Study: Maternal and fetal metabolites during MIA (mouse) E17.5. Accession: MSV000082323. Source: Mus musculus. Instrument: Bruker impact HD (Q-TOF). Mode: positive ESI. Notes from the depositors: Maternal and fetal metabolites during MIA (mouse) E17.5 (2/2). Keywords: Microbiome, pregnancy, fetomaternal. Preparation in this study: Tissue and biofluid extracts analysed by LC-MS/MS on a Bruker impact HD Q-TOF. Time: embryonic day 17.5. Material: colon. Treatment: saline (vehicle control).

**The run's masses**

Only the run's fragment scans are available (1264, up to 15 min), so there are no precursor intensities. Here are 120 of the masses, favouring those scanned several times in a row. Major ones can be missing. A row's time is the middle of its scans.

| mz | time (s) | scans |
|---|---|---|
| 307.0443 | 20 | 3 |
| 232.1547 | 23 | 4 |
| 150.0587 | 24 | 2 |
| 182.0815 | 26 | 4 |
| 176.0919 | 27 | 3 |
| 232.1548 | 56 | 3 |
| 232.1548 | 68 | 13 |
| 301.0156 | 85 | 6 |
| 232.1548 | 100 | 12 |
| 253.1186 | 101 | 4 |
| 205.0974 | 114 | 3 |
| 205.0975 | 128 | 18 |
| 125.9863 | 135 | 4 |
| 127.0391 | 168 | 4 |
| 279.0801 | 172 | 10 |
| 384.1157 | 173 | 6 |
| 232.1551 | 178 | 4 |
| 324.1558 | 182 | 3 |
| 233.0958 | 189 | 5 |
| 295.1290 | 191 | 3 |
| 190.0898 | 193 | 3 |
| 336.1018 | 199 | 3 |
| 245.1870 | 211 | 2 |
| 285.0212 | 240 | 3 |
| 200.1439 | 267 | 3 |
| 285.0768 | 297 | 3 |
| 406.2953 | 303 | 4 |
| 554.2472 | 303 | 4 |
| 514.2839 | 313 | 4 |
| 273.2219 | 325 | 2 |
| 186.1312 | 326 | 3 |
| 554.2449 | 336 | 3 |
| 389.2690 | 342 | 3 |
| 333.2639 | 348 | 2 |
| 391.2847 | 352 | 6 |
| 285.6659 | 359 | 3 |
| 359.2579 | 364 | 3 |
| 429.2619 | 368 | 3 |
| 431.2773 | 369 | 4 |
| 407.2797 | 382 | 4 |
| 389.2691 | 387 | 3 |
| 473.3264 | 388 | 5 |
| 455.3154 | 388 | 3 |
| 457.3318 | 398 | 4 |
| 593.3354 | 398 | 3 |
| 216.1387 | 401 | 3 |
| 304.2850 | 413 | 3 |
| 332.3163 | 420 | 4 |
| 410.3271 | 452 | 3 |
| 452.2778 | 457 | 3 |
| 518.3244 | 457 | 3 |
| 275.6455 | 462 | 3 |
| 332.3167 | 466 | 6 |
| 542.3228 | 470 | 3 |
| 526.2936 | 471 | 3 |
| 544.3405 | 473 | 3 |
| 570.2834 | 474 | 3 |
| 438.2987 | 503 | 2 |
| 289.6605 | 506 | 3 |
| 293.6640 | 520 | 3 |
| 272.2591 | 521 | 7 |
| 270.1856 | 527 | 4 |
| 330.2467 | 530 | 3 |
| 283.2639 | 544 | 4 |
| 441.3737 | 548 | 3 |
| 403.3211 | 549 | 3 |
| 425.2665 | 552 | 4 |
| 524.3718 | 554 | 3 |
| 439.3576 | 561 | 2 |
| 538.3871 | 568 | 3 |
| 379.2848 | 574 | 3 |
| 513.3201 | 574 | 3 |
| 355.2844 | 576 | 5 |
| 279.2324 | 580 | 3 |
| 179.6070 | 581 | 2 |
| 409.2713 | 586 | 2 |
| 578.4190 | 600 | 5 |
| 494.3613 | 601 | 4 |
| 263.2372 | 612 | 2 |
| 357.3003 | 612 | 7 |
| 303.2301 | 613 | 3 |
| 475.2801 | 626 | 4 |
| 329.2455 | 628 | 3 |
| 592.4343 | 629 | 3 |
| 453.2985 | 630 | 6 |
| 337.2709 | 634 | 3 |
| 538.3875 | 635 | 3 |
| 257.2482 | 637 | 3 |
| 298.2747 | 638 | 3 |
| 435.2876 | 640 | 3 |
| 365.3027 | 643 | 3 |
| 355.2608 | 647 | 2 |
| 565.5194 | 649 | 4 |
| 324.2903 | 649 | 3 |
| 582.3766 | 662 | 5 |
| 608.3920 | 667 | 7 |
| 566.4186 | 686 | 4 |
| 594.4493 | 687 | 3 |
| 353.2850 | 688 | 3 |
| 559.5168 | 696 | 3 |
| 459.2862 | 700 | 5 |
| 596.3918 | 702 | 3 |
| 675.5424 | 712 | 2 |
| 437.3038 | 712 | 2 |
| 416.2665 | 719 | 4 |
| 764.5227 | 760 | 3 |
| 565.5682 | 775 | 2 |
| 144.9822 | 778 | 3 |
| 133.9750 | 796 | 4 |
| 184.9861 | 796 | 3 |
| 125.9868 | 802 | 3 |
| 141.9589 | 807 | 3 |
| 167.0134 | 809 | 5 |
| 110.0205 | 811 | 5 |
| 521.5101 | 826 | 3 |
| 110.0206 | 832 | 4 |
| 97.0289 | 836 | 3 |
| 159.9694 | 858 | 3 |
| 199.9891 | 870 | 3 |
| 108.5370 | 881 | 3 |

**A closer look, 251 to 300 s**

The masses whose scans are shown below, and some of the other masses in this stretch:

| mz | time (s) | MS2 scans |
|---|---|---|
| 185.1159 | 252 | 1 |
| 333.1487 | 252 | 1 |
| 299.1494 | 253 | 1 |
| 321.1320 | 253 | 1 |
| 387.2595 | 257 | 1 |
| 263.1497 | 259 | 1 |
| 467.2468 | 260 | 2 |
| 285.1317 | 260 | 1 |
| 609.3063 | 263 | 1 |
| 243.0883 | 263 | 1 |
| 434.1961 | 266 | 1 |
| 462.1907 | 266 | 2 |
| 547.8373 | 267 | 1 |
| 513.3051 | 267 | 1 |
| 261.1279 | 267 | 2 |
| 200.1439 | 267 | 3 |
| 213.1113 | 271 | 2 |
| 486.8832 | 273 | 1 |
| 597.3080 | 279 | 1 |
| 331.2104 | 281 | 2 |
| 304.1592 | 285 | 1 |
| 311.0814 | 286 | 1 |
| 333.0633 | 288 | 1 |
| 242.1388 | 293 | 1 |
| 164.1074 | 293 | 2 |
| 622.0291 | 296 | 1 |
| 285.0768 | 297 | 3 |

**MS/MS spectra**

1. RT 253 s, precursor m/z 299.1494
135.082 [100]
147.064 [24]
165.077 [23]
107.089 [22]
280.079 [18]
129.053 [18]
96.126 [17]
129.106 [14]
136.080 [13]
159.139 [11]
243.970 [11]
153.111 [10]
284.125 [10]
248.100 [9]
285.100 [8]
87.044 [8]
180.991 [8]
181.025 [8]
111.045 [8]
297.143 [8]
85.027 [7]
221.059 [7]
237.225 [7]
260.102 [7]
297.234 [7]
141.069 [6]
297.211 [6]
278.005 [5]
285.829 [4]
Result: Ion formula C15H23O6+; adduct and structure open. A better scan would help confirm this.

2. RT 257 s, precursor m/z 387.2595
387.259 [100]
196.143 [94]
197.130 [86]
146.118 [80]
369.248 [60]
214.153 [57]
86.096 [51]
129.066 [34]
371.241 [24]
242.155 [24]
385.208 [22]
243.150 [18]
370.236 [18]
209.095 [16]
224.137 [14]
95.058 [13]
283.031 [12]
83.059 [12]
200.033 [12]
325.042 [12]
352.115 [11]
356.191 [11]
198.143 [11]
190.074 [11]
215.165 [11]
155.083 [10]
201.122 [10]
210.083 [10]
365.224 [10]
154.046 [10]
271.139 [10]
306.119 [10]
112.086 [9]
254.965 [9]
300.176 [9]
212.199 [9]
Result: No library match. No confident formula. Precursor loses H2O to 369.248. By mass alone: 146.118 C7H16NO2+.

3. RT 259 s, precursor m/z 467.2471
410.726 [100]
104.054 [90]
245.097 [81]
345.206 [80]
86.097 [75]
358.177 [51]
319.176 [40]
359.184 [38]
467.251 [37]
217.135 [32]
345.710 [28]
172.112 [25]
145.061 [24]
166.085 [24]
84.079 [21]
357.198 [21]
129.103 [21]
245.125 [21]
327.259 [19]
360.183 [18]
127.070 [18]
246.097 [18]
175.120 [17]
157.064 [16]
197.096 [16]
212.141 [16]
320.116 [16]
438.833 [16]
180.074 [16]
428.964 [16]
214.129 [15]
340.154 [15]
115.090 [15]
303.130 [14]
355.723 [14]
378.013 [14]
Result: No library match. No confident formula. By mass alone: 172.112 C12H14N+, 129.103 C6H13N2O+.

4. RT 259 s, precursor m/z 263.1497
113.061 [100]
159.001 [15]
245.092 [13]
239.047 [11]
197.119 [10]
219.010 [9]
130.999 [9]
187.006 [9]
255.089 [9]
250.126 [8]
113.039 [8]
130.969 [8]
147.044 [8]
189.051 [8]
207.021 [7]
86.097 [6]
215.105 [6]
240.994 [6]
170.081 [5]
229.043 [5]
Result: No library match. No confident formula. By mass alone: 113.061 C6H9O2+, 86.097 C5H12N+.

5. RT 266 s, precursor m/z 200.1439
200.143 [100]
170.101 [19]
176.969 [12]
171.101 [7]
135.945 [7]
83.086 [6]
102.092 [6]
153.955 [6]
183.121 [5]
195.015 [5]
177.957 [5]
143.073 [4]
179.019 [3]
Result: Ion formula probably C14H18N+. A better scan would help confirm this.

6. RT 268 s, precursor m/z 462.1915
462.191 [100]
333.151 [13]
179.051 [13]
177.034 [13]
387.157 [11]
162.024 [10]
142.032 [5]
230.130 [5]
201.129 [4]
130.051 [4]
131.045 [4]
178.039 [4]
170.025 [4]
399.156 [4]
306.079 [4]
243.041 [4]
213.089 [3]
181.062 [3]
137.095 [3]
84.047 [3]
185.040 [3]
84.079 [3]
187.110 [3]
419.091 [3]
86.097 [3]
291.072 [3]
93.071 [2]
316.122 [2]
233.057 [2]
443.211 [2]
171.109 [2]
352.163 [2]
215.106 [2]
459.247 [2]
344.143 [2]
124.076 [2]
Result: C19H32N3O8S+; most likely C19H31N3O8S as [M+H]+. No structure assigned. A better scan would help confirm this. Estimated probability 0.78.
Fragment ions: 86.097 C5H12N+ | 93.071 C7H9+ | 124.076 C7H10NO+ | 130.051 C5H8NO3+ | 131.045 C4H7N2O3+ | 137.095 C7H11N3+• | 142.032 C6H8NOS+ | 179.051 C8H9N3S+• | 181.062 C8H9N2O3+ | 201.129 C14H17O+ | 215.106 C12H13N3O+• | 230.130 C13H16N3O+ | 233.057 C11H9N2O4+ | 243.041 C12H7N2O4+ | 306.079 C12H18O7S+• | 316.122 C14H22NO5S+ | 333.151 C17H23N3O2S+• | 344.143 C18H22N3O2S+ | 352.163 C17H24N2O6+• | 462.191 C19H32N3O8S+ precursor

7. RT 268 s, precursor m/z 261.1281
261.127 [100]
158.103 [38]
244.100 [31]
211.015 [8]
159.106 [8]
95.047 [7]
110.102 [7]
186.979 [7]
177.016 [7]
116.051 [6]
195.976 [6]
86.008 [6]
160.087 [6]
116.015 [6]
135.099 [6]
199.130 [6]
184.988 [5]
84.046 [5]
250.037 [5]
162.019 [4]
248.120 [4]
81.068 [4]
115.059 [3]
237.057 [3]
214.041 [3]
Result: Ion formula probably C11H21N2O3S+. A better scan would help confirm this.

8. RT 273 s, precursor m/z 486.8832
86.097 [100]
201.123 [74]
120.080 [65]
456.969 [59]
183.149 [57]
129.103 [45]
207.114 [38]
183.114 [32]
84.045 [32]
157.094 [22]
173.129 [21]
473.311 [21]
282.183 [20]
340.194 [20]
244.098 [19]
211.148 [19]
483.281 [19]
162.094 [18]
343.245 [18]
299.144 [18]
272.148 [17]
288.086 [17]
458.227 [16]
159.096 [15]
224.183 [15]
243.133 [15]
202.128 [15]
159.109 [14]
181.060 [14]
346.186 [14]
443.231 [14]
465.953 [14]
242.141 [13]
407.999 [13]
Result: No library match. No confident formula. By mass alone: 173.129 C8H17N2O2+, 129.103 C6H13N2O+, 86.097 C5H12N+, 84.045 C4H6NO+. Possible markers: 86.097 (leucine or isoleucine immonium), 84.045 (glutamate or glutamine fragment).

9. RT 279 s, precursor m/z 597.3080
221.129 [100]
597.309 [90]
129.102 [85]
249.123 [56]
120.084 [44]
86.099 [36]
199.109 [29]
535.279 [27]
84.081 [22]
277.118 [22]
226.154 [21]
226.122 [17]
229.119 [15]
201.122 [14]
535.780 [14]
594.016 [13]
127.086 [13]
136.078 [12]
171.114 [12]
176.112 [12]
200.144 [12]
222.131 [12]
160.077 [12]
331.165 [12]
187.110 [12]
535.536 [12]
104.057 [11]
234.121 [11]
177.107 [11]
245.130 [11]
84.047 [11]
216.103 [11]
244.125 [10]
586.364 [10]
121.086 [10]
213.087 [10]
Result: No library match. No confident formula. By mass alone: 171.114 C8H15N2O2+, 84.081 C5H10N+. Possible markers: 84.081 (lysine or pipecolate immonium).

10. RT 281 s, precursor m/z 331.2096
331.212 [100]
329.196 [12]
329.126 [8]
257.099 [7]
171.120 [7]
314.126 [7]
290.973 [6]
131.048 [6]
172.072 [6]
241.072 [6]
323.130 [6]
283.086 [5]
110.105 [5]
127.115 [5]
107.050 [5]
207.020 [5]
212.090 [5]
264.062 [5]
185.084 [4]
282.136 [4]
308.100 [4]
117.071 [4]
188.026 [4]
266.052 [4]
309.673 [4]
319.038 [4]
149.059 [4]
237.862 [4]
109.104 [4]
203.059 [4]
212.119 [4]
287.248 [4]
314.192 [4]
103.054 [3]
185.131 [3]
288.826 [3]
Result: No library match. No confident formula. By mass alone: 172.072 C6H10N3O3+, 117.071 C9H9+.

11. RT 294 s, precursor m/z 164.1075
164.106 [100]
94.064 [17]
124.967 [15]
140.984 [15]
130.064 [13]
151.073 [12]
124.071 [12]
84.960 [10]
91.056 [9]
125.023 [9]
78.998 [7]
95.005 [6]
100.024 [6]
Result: Ion formula probably C10H14NO+. A better scan would help confirm this.

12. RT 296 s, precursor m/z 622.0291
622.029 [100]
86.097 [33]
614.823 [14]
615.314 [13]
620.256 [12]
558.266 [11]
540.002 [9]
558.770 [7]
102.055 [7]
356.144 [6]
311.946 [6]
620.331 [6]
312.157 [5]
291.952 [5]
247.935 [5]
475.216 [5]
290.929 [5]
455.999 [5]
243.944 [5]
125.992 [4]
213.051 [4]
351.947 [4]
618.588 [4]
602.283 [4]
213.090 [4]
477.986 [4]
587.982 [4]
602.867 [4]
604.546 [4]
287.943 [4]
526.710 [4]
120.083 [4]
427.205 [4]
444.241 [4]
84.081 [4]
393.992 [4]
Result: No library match. No confident formula. By mass alone: 102.055 C4H8NO2+, 84.081 C5H10N+.

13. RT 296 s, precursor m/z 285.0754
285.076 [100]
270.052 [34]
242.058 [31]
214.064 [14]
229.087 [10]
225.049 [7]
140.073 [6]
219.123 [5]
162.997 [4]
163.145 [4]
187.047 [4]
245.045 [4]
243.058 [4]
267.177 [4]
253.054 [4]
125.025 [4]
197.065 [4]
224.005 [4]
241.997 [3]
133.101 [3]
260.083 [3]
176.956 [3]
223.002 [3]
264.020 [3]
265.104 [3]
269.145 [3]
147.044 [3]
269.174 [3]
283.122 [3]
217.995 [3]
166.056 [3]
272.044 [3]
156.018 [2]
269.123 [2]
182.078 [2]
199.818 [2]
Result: Ion formula probably C16H13O5+. Estimated probability 0.84.
Fragment ions: 147.044 C9H7O2+ | 229.087 C14H13O3+ | 242.058 C14H10O4+• | 245.045 C13H9O5+ | 270.052 C15H10O5+• | 285.076 C16H13O5+ precursor
Chance of each structure for C16H12O5 [M+H]+: Prunetin, COc1cc(O)c2c(=O)c(-c3ccc(O)cc3)coc2c1 7% | biochanin A, COc1ccc(-c2coc3cc(O)cc(O)c3c2=O)cc1 4% | not listed 89%

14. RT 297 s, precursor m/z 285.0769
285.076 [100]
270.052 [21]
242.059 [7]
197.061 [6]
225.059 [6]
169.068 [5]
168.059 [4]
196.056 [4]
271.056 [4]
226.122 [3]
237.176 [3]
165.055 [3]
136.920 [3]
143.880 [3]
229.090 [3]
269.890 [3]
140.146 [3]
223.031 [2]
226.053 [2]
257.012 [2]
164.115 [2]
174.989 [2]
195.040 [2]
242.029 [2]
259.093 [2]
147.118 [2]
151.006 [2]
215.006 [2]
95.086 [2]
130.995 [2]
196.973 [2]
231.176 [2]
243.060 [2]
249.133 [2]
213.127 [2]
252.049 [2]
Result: Ion formula C16H13O5+; adduct and structure open.

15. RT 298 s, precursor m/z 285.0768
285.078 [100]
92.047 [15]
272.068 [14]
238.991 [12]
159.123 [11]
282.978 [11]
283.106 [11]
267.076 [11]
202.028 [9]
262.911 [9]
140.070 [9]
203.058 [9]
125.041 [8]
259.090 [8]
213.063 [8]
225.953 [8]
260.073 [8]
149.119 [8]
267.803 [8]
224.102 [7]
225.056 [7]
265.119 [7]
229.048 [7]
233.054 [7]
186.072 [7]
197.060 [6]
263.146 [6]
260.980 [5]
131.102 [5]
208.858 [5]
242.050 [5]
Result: Ion formula C16H13O5+; adduct and structure open. A better scan would help confirm this.

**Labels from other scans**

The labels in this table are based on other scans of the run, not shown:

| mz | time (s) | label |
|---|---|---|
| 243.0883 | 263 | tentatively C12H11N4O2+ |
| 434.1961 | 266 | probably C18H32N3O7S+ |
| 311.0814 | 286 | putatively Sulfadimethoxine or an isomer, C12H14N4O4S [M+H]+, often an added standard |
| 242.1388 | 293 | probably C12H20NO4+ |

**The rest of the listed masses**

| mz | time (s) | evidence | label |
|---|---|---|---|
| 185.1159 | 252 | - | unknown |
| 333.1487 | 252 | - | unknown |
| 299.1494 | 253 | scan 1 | probably C15H23O6+ |
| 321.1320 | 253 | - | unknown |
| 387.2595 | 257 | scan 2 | unknown |
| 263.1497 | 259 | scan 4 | unknown |
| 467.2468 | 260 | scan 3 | unknown |
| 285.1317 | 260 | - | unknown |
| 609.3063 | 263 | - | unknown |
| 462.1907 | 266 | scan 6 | probably C19H31N3O8S [M+H]+ |
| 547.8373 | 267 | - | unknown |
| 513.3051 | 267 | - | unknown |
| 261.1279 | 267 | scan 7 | tentatively C11H21N2O3S+ |
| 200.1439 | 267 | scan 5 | tentatively C14H18N+ |
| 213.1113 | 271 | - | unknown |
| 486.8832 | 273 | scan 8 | unknown |
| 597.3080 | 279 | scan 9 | unknown |
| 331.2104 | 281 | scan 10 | unknown |
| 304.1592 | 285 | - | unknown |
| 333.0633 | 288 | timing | probably [M+Na]+ of the molecule that gives 311.0814 (putatively Sulfadimethoxine or an isomer), often an added standard |
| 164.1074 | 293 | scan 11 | tentatively C10H14NO+ |
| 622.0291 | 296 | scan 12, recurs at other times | unknown (perhaps background, or a peak's tail) |
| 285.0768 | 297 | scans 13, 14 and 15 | tentatively C16H13O5+ |

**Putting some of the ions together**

- At 286 s, 2 masses probably come from one molecule, putatively Sulfadimethoxine or an isomer (C12H14N4O4S), often an added standard: 311.0814 [M+H]+ and 333.0633 [M+Na]+.